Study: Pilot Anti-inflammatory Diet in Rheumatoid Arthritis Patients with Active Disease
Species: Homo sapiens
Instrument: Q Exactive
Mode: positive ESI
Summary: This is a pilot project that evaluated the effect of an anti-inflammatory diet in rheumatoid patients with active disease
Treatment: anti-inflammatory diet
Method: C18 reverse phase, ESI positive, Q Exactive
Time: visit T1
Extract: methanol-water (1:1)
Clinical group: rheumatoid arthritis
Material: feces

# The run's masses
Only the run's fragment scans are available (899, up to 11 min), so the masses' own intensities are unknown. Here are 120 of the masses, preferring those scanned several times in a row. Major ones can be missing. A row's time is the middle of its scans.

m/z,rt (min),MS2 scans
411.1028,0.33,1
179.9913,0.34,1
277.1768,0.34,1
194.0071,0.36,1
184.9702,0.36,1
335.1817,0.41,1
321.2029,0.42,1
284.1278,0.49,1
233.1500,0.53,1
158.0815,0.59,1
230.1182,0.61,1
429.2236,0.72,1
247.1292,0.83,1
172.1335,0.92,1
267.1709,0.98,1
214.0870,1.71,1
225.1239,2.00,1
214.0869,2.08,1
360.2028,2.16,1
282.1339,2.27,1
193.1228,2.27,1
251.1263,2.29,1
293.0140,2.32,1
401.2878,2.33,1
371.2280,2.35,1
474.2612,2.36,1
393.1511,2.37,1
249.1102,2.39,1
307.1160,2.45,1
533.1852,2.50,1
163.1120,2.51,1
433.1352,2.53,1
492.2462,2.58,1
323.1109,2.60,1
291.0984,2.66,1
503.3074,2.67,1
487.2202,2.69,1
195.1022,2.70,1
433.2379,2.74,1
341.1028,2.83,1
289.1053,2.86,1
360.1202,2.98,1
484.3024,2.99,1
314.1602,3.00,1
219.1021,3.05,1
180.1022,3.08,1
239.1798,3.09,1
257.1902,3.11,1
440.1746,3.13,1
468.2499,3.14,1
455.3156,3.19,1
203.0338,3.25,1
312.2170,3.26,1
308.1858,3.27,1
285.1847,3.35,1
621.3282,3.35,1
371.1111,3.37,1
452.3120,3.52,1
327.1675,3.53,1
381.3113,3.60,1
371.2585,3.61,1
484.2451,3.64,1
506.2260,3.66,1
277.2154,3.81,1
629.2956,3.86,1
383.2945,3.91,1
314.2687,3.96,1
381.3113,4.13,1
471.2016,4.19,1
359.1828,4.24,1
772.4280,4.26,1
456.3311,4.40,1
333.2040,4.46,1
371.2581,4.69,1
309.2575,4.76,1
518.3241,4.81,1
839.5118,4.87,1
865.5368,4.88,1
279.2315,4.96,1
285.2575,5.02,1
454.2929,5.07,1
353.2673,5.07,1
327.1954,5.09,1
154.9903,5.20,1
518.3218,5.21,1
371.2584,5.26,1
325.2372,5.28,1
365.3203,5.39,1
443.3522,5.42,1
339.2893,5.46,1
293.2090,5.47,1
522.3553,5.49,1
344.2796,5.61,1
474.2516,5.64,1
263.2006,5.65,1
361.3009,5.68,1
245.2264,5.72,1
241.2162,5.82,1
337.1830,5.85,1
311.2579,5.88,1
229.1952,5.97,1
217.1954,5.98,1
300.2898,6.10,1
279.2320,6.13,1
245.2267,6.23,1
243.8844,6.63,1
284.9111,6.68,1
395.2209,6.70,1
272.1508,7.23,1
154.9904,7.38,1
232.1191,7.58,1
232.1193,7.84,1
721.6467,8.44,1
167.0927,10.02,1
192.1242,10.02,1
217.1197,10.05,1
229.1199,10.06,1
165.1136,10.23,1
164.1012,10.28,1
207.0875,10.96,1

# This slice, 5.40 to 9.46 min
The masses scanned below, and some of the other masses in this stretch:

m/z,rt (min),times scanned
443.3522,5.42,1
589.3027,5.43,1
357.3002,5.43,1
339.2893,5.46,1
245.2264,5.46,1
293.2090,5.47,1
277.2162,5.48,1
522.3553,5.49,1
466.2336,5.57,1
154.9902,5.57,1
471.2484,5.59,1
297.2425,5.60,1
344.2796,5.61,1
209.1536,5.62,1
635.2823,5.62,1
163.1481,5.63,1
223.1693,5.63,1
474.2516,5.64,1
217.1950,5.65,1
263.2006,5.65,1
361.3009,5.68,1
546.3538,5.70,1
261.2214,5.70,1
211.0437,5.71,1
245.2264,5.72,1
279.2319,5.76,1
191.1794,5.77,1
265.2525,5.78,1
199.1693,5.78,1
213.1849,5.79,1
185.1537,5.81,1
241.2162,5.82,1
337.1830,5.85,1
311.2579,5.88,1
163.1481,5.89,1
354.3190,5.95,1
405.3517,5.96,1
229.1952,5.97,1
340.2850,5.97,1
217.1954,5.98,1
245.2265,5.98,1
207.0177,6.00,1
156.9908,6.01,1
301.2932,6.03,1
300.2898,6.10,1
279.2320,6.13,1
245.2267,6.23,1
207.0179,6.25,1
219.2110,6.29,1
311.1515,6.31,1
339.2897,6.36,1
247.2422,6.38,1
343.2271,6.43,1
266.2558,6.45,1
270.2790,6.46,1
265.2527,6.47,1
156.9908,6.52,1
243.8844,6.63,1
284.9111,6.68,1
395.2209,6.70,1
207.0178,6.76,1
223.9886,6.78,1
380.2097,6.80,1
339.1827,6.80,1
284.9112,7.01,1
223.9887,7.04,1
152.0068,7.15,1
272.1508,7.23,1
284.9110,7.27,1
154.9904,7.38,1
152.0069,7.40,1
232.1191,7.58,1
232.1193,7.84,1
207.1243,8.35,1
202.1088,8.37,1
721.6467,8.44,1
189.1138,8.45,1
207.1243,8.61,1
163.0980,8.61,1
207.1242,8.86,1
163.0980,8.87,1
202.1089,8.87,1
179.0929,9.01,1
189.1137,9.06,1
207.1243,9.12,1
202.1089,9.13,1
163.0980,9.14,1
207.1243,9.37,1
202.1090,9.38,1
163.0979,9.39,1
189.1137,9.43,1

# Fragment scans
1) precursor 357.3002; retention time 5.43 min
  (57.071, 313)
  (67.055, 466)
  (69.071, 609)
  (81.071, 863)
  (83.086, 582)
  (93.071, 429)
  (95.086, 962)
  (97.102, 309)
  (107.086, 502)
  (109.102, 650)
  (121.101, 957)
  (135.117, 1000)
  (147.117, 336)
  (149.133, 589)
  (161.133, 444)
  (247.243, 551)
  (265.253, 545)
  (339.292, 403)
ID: Lipid MG 18:1 (C21H40O4, [M+H]+); chains and positions are not fixed.
Peak formulas, by exact mass: 57.071 = C4H9+; 67.055 = C5H7+; 69.071 = C5H9+; 81.071 = C6H9+; 83.086 = C6H11+; 93.071 = C7H9+; 95.086 = C7H11+; 97.102 = C7H13+; 107.086 = C8H11+; 109.102 = C8H13+; 121.101 = C9H13+; 135.117 = C10H15+; 147.117 = C11H15+; 149.133 = C11H17+; 161.133 = C12H17+; 247.243 = C18H31+; 265.253 = C18H33O+ (loss of C3H8O3); 339.292 = C21H39O3+ (loss of H2O)

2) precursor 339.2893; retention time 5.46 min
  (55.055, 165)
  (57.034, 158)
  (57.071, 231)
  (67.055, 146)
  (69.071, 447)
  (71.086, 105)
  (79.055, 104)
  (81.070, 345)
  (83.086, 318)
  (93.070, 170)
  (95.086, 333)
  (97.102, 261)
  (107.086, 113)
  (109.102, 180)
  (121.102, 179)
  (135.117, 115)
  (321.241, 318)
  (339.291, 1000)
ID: Elutes with scan 1, and together they fit one molecule, C21H40O4, as [M+H]+ there and [M+H-H2O]+ here. The ion is then C21H39O3+.
Peak formulas, by exact mass: 55.055 = C4H7+; 57.034 = C3H5O+; 57.071 = C4H9+; 67.055 = C5H7+; 69.071 = C5H9+; 71.086 = C5H11+; 79.055 = C6H7+; 81.070 = C6H9+; 83.086 = C6H11+; 93.070 = C7H9+; 95.086 = C7H11+; 97.102 = C7H13+; 107.086 = C8H11+; 109.102 = C8H13+; 121.102 = C9H13+; 135.117 = C10H15+; 339.291 = C21H39O3+ (precursor)

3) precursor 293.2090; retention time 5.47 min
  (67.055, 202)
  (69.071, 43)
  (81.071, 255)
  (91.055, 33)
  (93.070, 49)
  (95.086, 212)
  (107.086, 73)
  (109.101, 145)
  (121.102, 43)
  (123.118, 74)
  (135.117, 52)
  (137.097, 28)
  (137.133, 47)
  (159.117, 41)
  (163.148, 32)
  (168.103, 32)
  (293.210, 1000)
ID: The ion is C16H30NaO3+. This ion alone may not settle the call.
Peak formulas, by exact mass: 67.055 = C5H7+; 69.071 = C5H9+; 81.071 = C6H9+; 91.055 = C7H7+; 93.070 = C7H9+; 95.086 = C7H11+; 107.086 = C8H11+; 109.101 = C8H13+; 121.102 = C9H13+; 123.118 = C9H15+; 135.117 = C10H15+; 137.097 = C9H13O+; 137.133 = C10H17+; 159.117 = C12H15+; 163.148 = C12H19+; 293.210 = C16H30NaO3+ (precursor)

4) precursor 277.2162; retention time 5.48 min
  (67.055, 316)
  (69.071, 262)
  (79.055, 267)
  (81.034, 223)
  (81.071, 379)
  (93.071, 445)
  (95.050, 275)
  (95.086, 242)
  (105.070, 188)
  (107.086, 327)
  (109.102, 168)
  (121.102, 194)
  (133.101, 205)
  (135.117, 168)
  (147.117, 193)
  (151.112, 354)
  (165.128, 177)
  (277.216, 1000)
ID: The ion is C18H29O2+.
Peak formulas, by exact mass: 67.055 = C5H7+; 69.071 = C5H9+; 79.055 = C6H7+; 81.034 = C5H5O+; 81.071 = C6H9+; 93.071 = C7H9+; 95.050 = C6H7O+; 95.086 = C7H11+; 105.070 = C8H9+; 107.086 = C8H11+; 109.102 = C8H13+; 121.102 = C9H13+; 133.101 = C10H13+; 135.117 = C10H15+; 147.117 = C11H15+; 151.112 = C10H15O+; 165.128 = C11H17O+; 277.216 = C18H29O2+ (precursor)

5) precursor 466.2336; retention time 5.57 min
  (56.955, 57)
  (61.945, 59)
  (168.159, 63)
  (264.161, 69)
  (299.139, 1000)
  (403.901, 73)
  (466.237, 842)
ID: Likely formula C26H31N3O5 ([M+H]+, ion C26H32N3O5+).
Peak formulas, by exact mass: 264.161 = C15H22NO3+; 299.139 = C17H19N2O3+; 466.237 = C26H32N3O5+ (precursor)

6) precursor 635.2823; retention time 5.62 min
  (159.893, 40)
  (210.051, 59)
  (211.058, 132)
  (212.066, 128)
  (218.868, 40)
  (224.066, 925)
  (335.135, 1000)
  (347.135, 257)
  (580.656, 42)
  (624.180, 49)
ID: Ranked ion formulas (unconfirmed): C34H44NaO10+, score 0.60. Top candidate: [M+Na]+ of C34H44O10. If C34H44NaO10+: assigned ions: 347.135 C15H23O9+, 335.135 C14H23O9+, 211.058 C8H12NaO5+.

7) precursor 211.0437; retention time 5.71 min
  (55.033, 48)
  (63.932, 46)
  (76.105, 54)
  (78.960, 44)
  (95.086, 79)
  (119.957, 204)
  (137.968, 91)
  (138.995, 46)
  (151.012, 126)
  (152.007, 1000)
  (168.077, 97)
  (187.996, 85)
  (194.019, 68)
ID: Ranked ion formulas (unconfirmed): C6H16BrN2O+, score 0.12.

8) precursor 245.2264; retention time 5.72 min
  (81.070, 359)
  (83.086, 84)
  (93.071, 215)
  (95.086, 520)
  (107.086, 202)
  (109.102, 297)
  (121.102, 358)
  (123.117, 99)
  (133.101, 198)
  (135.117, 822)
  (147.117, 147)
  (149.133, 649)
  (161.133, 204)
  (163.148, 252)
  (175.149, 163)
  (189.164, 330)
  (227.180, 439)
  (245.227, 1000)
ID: The ion is C18H29+. May be an in-source fragment.
Peak formulas, by exact mass: 81.070 = C6H9+; 83.086 = C6H11+; 93.071 = C7H9+; 95.086 = C7H11+; 107.086 = C8H11+; 109.102 = C8H13+; 121.102 = C9H13+; 123.117 = C9H15+; 133.101 = C10H13+; 135.117 = C10H15+; 147.117 = C11H15+ (loss of C7H14); 149.133 = C11H17+ (loss of C7H12); 161.133 = C12H17+ (loss of C6H12); 163.148 = C12H19+ (loss of C6H10); 175.149 = C13H19+ (loss of C5H10); 189.164 = C14H21+ (loss of C4H8); 245.227 = C18H29+ (precursor)

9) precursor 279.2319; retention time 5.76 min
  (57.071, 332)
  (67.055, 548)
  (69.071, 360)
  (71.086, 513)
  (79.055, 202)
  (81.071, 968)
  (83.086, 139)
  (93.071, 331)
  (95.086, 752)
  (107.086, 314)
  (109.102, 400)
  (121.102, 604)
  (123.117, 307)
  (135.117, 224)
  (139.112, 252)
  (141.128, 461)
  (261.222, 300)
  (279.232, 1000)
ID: The ion is C18H31O2+.
Peak formulas, by exact mass: 57.071 = C4H9+; 67.055 = C5H7+; 69.071 = C5H9+; 71.086 = C5H11+; 79.055 = C6H7+; 81.071 = C6H9+; 83.086 = C6H11+; 93.071 = C7H9+; 95.086 = C7H11+; 107.086 = C8H11+; 109.102 = C8H13+; 121.102 = C9H13+; 123.117 = C9H15+; 135.117 = C10H15+; 139.112 = C9H15O+; 141.128 = C9H17O+; 261.222 = C18H29O+ (loss of H2O); 279.232 = C18H31O2+ (precursor)

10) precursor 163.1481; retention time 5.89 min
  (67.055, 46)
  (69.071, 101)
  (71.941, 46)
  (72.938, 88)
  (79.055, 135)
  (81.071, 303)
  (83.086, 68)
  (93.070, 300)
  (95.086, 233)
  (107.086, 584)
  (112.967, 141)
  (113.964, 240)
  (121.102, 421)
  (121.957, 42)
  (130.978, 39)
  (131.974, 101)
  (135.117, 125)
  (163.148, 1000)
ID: The ion is C12H19+.
Peak formulas, by exact mass: 67.055 = C5H7+ (loss of C7H12); 69.071 = C5H9+ (loss of C7H10); 79.055 = C6H7+ (loss of C6H12); 81.071 = C6H9+ (loss of C6H10); 83.086 = C6H11+ (loss of C6H8); 93.070 = C7H9+ (loss of C5H10); 95.086 = C7H11+ (loss of C5H8); 107.086 = C8H11+ (loss of C4H8); 121.102 = C9H13+ (loss of C3H6); 135.117 = C10H15+ (loss of C2H4); 163.148 = C12H19+ (precursor)

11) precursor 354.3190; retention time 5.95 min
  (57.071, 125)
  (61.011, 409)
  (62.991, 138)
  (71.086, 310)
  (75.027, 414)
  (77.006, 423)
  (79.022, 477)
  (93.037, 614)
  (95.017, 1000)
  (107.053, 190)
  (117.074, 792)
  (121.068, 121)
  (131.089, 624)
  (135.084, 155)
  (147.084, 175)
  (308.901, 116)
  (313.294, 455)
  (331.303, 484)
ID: Small ions: 71.086 C5H11+.

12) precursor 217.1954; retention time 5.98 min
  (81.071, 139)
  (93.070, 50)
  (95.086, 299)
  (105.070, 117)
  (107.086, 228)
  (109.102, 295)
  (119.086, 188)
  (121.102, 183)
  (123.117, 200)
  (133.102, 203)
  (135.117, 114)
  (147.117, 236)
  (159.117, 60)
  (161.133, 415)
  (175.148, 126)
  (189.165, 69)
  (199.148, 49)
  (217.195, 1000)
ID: The ion is C16H25+.
Peak formulas, by exact mass: 81.071 = C6H9+; 93.070 = C7H9+; 95.086 = C7H11+; 105.070 = C8H9+; 107.086 = C8H11+; 109.102 = C8H13+; 119.086 = C9H11+ (loss of C7H14); 121.102 = C9H13+ (loss of C7H12); 123.117 = C9H15+ (loss of C7H10); 133.102 = C10H13+ (loss of C6H12); 135.117 = C10H15+ (loss of C6H10); 147.117 = C11H15+ (loss of C5H10); 159.117 = C12H15+ (loss of C4H10); 161.133 = C12H17+ (loss of C4H8); 175.148 = C13H19+ (loss of C3H6); 189.165 = C14H21+ (loss of C2H4); 217.195 = C16H25+ (precursor)

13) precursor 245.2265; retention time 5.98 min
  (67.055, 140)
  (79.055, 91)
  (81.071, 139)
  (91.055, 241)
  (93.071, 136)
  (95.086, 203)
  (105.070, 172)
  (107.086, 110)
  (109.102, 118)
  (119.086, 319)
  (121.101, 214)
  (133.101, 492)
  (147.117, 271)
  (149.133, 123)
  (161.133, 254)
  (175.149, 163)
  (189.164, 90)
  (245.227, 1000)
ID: The ion is C18H29+.
Peak formulas, by exact mass: 67.055 = C5H7+; 79.055 = C6H7+; 81.071 = C6H9+; 91.055 = C7H7+; 93.071 = C7H9+; 95.086 = C7H11+; 105.070 = C8H9+; 107.086 = C8H11+; 109.102 = C8H13+; 119.086 = C9H11+; 121.101 = C9H13+; 133.101 = C10H13+; 147.117 = C11H15+ (loss of C7H14); 149.133 = C11H17+ (loss of C7H12); 161.133 = C12H17+ (loss of C6H12); 175.149 = C13H19+ (loss of C5H10); 189.164 = C14H21+ (loss of C4H8); 245.227 = C18H29+ (precursor)

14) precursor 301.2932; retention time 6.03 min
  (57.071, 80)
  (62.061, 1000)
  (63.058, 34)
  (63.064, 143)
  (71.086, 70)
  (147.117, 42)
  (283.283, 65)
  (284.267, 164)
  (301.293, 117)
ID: Likely Palmitoylethanolamide, CCCCCCCCCCCCCCCC(=O)NCCO or a close isomer (C18H37NO2, [M+H]+). What was isolated is the M+1 isotope of that ion.

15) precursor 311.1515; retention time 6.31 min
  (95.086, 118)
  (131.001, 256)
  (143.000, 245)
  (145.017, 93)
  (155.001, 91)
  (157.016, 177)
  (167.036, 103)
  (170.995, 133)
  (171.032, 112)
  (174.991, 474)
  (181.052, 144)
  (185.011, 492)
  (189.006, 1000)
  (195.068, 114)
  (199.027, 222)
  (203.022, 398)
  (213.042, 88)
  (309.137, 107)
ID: Small ions: 95.086 C7H11+.

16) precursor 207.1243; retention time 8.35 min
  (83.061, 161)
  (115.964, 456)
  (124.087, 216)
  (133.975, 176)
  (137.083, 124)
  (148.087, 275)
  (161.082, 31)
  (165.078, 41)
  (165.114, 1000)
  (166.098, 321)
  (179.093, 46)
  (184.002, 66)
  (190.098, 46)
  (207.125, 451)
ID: The ion is C10H15N4O+.
Peak formulas, by exact mass: 83.061 = C4H7N2+; 124.087 = C6H10N3+ (loss of C4H5NO); 137.083 = C6H9N4+ (loss of C4H6O); 148.087 = C8H10N3+ (loss of C2H5NO); 165.078 = C7H9N4O+ (loss of C3H6); 165.114 = C8H13N4+ (loss of C2H2O); 166.098 = C8H12N3O+ (loss of C2H3N); 179.093 = C8H11N4O+ (loss of C2H4); 190.098 = C10H12N3O+ (loss of NH3); 207.125 = C10H15N4O+ (precursor)

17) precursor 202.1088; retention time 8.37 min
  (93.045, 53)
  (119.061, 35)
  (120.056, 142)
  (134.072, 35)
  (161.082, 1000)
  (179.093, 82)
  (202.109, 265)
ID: The ion is C10H12N5+.
Peak formulas, by exact mass: 93.045 = C5H5N2+; 120.056 = C6H6N3+ (loss of C4H6N2); 161.082 = C8H9N4+ (loss of C2H3N); 202.109 = C10H12N5+ (precursor)

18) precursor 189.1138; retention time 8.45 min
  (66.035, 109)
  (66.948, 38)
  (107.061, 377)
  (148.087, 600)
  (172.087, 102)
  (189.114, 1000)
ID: The ion is C10H13N4+.
Peak formulas, by exact mass: 66.035 = C4H4N+; 107.061 = C6H7N2+ (loss of C4H6N2); 148.087 = C8H10N3+ (loss of C2H3N); 172.087 = C10H10N3+ (loss of NH3); 189.114 = C10H13N4+ (precursor)

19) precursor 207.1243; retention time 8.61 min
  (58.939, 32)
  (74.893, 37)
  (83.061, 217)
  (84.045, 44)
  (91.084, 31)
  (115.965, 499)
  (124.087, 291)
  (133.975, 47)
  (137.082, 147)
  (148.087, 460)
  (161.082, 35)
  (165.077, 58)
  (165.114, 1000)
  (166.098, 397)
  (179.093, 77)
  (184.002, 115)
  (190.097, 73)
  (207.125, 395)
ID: The ion is C10H15N4O+.
Peak formulas, by exact mass: 83.061 = C4H7N2+; 84.045 = C4H6NO+; 124.087 = C6H10N3+ (loss of C4H5NO); 137.082 = C6H9N4+ (loss of C4H6O); 148.087 = C8H10N3+ (loss of C2H5NO); 165.077 = C7H9N4O+ (loss of C3H6); 165.114 = C8H13N4+ (loss of C2H2O); 166.098 = C8H12N3O+ (loss of C2H3N); 179.093 = C8H11N4O+ (loss of C2H4); 207.125 = C10H15N4O+ (precursor)

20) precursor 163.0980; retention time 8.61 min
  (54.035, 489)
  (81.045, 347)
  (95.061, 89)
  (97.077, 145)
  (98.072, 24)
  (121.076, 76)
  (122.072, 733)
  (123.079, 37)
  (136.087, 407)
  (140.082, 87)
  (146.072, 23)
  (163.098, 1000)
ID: The ion is C8H11N4+.
Peak formulas, by exact mass: 54.035 = C3H4N+; 81.045 = C4H5N2+ (loss of C4H6N2); 95.061 = C5H7N2+ (loss of C3H4N2); 97.077 = C5H9N2+ (loss of C3H2N2); 121.076 = C7H9N2+ (loss of CH2N2); 122.072 = C6H8N3+ (loss of C2H3N); 136.087 = C7H10N3+ (loss of HCN); 163.098 = C8H11N4+ (precursor)

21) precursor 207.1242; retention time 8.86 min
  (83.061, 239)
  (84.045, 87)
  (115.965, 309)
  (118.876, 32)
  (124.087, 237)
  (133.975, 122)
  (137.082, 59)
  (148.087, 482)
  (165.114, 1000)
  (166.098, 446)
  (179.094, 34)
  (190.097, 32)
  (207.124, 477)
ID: The ion is C10H15N4O+.
Peak formulas, by exact mass: 83.061 = C4H7N2+; 84.045 = C4H6NO+; 124.087 = C6H10N3+ (loss of C4H5NO); 137.082 = C6H9N4+ (loss of C4H6O); 148.087 = C8H10N3+ (loss of C2H5NO); 165.114 = C8H13N4+ (loss of C2H2O); 166.098 = C8H12N3O+ (loss of C2H3N); 207.124 = C10H15N4O+ (precursor)

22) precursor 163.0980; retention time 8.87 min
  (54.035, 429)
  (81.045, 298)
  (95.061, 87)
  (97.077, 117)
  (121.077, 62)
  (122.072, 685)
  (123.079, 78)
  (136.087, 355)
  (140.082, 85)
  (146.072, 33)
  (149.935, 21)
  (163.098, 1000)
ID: The ion is C8H11N4+.
Peak formulas, by exact mass: 54.035 = C3H4N+; 81.045 = C4H5N2+ (loss of C4H6N2); 95.061 = C5H7N2+ (loss of C3H4N2); 97.077 = C5H9N2+ (loss of C3H2N2); 121.077 = C7H9N2+ (loss of CH2N2); 122.072 = C6H8N3+ (loss of C2H3N); 123.079 = C6H9N3+•; 136.087 = C7H10N3+ (loss of HCN); 146.072 = C8H8N3+ (loss of NH3); 163.098 = C8H11N4+ (precursor)

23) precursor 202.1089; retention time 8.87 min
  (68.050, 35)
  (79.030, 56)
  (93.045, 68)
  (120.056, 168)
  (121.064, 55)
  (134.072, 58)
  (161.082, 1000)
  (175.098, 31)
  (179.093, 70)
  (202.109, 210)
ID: The ion is C10H12N5+.
Peak formulas, by exact mass: 79.030 = C4H3N2+; 93.045 = C5H5N2+; 120.056 = C6H6N3+ (loss of C4H6N2); 134.072 = C7H8N3+ (loss of C3H4N2); 161.082 = C8H9N4+ (loss of C2H3N); 202.109 = C10H12N5+ (precursor)

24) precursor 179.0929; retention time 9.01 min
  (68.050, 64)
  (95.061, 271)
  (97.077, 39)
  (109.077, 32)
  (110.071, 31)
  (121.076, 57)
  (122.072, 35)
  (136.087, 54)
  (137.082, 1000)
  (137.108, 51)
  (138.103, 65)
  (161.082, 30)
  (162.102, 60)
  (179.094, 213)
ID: The ion is C8H11N4O+.
Peak formulas, by exact mass: 68.050 = C4H6N+; 95.061 = C5H7N2+ (loss of C3H4N2O); 121.076 = C7H9N2+ (loss of CH2N2O); 136.087 = C7H10N3+ (loss of HNCO); 137.082 = C6H9N4+ (loss of C2H2O); 179.094 = C8H11N4O+ (precursor)

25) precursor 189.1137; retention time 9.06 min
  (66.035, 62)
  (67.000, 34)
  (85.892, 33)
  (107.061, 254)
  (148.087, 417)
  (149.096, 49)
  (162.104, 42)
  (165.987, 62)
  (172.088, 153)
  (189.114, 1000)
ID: The ion is C10H13N4+.
Peak formulas, by exact mass: 66.035 = C4H4N+; 107.061 = C6H7N2+ (loss of C4H6N2); 148.087 = C8H10N3+ (loss of C2H3N); 149.096 = C8H11N3+•; 162.104 = C9H12N3+ (loss of HCN); 172.088 = C10H10N3+ (loss of NH3); 189.114 = C10H13N4+ (precursor)

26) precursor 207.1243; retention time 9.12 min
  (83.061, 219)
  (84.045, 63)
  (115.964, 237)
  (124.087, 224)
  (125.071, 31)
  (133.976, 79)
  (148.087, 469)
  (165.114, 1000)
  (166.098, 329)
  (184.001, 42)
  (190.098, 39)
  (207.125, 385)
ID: The ion is C10H15N4O+.
Peak formulas, by exact mass: 83.061 = C4H7N2+; 84.045 = C4H6NO+; 124.087 = C6H10N3+ (loss of C4H5NO); 148.087 = C8H10N3+ (loss of C2H5NO); 165.114 = C8H13N4+ (loss of C2H2O); 166.098 = C8H12N3O+ (loss of C2H3N); 207.125 = C10H15N4O+ (precursor)

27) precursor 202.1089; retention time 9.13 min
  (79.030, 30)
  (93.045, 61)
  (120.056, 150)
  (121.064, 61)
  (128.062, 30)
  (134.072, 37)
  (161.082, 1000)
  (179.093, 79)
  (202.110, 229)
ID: The ion is C10H12N5+.
Peak formulas, by exact mass: 93.045 = C5H5N2+; 120.056 = C6H6N3+ (loss of C4H6N2); 161.082 = C8H9N4+ (loss of C2H3N); 202.110 = C10H12N5+ (precursor)

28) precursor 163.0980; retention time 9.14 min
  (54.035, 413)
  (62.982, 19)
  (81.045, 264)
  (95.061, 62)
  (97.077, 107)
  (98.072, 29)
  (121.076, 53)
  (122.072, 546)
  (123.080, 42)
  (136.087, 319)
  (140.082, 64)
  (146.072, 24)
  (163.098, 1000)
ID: The ion is C8H11N4+.
Peak formulas, by exact mass: 54.035 = C3H4N+; 81.045 = C4H5N2+ (loss of C4H6N2); 95.061 = C5H7N2+ (loss of C3H4N2); 97.077 = C5H9N2+ (loss of C3H2N2); 98.072 = C4H8N3+ (loss of C4H3N); 121.076 = C7H9N2+ (loss of CH2N2); 122.072 = C6H8N3+ (loss of C2H3N); 136.087 = C7H10N3+ (loss of HCN); 146.072 = C8H8N3+ (loss of NH3); 163.098 = C8H11N4+ (precursor)

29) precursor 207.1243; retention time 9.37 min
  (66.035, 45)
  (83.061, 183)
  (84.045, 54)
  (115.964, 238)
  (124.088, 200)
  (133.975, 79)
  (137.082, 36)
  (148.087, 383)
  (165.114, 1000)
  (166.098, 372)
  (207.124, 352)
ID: The ion is C10H15N4O+.
Peak formulas, by exact mass: 66.035 = C4H4N+; 83.061 = C4H7N2+; 84.045 = C4H6NO+; 124.088 = C6H10N3+ (loss of C4H5NO); 148.087 = C8H10N3+ (loss of C2H5NO); 165.114 = C8H13N4+ (loss of C2H2O); 166.098 = C8H12N3O+ (loss of C2H3N); 207.124 = C10H15N4O+ (precursor)

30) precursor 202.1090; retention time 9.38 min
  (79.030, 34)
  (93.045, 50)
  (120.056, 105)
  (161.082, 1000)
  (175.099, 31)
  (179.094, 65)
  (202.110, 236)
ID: The ion is C10H12N5+.
Peak formulas, by exact mass: 93.045 = C5H5N2+; 120.056 = C6H6N3+ (loss of C4H6N2); 161.082 = C8H9N4+ (loss of C2H3N); 202.110 = C10H12N5+ (precursor)

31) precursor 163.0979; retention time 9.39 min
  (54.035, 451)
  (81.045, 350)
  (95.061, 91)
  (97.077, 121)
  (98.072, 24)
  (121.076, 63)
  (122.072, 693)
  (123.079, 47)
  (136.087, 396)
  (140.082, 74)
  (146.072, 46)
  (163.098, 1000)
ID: The ion is C8H11N4+.
Peak formulas, by exact mass: 54.035 = C3H4N+; 81.045 = C4H5N2+ (loss of C4H6N2); 95.061 = C5H7N2+ (loss of C3H4N2); 97.077 = C5H9N2+ (loss of C3H2N2); 121.076 = C7H9N2+ (loss of CH2N2); 122.072 = C6H8N3+ (loss of C2H3N); 136.087 = C7H10N3+ (loss of HCN); 146.072 = C8H8N3+ (loss of NH3); 163.098 = C8H11N4+ (precursor)

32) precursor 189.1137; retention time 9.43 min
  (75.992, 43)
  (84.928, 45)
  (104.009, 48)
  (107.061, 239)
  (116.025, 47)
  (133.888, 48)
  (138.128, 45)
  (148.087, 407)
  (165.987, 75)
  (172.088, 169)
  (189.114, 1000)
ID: The ion is C10H13N4+.
Peak formulas, by exact mass: 107.061 = C6H7N2+ (loss of C4H6N2); 148.087 = C8H10N3+ (loss of C2H3N); 172.088 = C10H10N3+ (loss of NH3); 189.114 = C10H13N4+ (precursor)

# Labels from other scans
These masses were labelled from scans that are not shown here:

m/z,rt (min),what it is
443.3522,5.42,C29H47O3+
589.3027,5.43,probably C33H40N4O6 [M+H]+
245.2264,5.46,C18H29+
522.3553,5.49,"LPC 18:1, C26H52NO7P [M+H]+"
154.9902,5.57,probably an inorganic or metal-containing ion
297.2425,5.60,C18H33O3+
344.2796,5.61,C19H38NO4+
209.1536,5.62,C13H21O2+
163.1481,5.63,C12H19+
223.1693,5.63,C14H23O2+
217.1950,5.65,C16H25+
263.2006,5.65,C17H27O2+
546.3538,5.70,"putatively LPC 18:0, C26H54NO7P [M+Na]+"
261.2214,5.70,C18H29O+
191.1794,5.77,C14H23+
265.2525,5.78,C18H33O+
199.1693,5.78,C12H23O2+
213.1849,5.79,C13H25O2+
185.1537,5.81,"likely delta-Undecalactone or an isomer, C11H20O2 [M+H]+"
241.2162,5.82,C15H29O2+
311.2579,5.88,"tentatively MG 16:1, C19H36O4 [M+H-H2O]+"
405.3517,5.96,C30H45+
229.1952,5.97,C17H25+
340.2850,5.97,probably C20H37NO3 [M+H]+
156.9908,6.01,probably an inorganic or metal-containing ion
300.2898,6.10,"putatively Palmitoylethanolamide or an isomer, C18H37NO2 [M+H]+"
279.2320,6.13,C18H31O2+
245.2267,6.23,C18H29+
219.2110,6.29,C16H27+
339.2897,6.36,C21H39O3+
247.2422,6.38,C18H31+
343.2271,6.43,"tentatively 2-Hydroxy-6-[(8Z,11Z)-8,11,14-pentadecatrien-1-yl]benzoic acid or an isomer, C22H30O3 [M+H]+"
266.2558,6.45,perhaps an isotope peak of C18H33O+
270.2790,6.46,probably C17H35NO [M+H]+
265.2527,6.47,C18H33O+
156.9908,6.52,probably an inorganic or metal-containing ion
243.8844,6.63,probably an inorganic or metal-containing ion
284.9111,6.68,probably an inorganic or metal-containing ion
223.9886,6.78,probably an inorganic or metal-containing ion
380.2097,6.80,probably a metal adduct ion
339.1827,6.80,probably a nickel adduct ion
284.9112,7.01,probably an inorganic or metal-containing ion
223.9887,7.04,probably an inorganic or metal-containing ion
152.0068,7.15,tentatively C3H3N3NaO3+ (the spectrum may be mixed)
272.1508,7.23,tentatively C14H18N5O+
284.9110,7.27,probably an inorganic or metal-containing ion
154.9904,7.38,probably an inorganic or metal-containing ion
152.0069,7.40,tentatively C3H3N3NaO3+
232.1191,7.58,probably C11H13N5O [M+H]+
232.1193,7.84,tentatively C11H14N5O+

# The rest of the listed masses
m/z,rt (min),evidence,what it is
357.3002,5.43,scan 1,"MG 18:1, C21H40O4 [M+H]+"
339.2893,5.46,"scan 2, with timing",probably [M+H-H2O]+ of the molecule that gives 357.3002 (MG 18:1)
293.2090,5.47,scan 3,probably C16H30NaO3+
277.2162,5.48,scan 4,C18H29O2+
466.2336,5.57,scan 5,probably C26H31N3O5 [M+H]+
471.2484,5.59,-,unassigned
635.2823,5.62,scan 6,unassigned
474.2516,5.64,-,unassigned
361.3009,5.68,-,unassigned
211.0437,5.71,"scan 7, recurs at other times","unassigned (perhaps background, or a peak's tail)"
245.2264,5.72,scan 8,C18H29+
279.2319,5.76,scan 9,C18H31O2+
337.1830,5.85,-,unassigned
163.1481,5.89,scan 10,C12H19+
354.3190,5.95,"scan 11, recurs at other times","unassigned (perhaps background, or a peak's tail)"
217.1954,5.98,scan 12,C16H25+
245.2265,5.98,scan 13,C18H29+
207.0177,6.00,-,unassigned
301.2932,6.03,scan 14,perhaps an isotope peak of C18H38NO2+
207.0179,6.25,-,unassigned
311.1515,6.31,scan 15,unassigned
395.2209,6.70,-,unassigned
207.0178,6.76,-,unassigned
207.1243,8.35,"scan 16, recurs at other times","C10H15N4O+ (perhaps background, or a peak's tail)"
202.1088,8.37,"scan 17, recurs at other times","C10H12N5+ (perhaps background, or a peak's tail)"
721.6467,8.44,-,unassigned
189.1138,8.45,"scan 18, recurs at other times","C10H13N4+ (perhaps background, or a peak's tail)"
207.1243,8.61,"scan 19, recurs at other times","C10H15N4O+ (perhaps background, or a peak's tail)"
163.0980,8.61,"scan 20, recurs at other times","C8H11N4+ (perhaps background, or a peak's tail)"
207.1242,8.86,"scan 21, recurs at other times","C10H15N4O+ (perhaps background, or a peak's tail)"
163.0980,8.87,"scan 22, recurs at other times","C8H11N4+ (perhaps background, or a peak's tail)"
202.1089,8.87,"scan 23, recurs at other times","C10H12N5+ (perhaps background, or a peak's tail)"
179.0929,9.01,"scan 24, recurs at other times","C8H11N4O+ (perhaps background, or a peak's tail)"
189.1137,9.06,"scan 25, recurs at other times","C10H13N4+ (perhaps background, or a peak's tail)"
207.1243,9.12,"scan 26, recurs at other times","C10H15N4O+ (perhaps background, or a peak's tail)"
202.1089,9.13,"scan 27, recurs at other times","C10H12N5+ (perhaps background, or a peak's tail)"
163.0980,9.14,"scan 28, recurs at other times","C8H11N4+ (perhaps background, or a peak's tail)"
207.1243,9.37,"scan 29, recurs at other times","C10H15N4O+ (perhaps background, or a peak's tail)"
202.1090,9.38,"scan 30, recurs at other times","C10H12N5+ (perhaps background, or a peak's tail)"
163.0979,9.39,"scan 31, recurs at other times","C8H11N4+ (perhaps background, or a peak's tail)"
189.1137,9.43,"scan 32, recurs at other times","C10H13N4+ (perhaps background, or a peak's tail)"

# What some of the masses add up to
- At 5.43 min, 2 masses probably come from one molecule, MG 18:1 (C21H40O4): 357.3002 [M+H]+ and 339.2893 [M+H-H2O]+.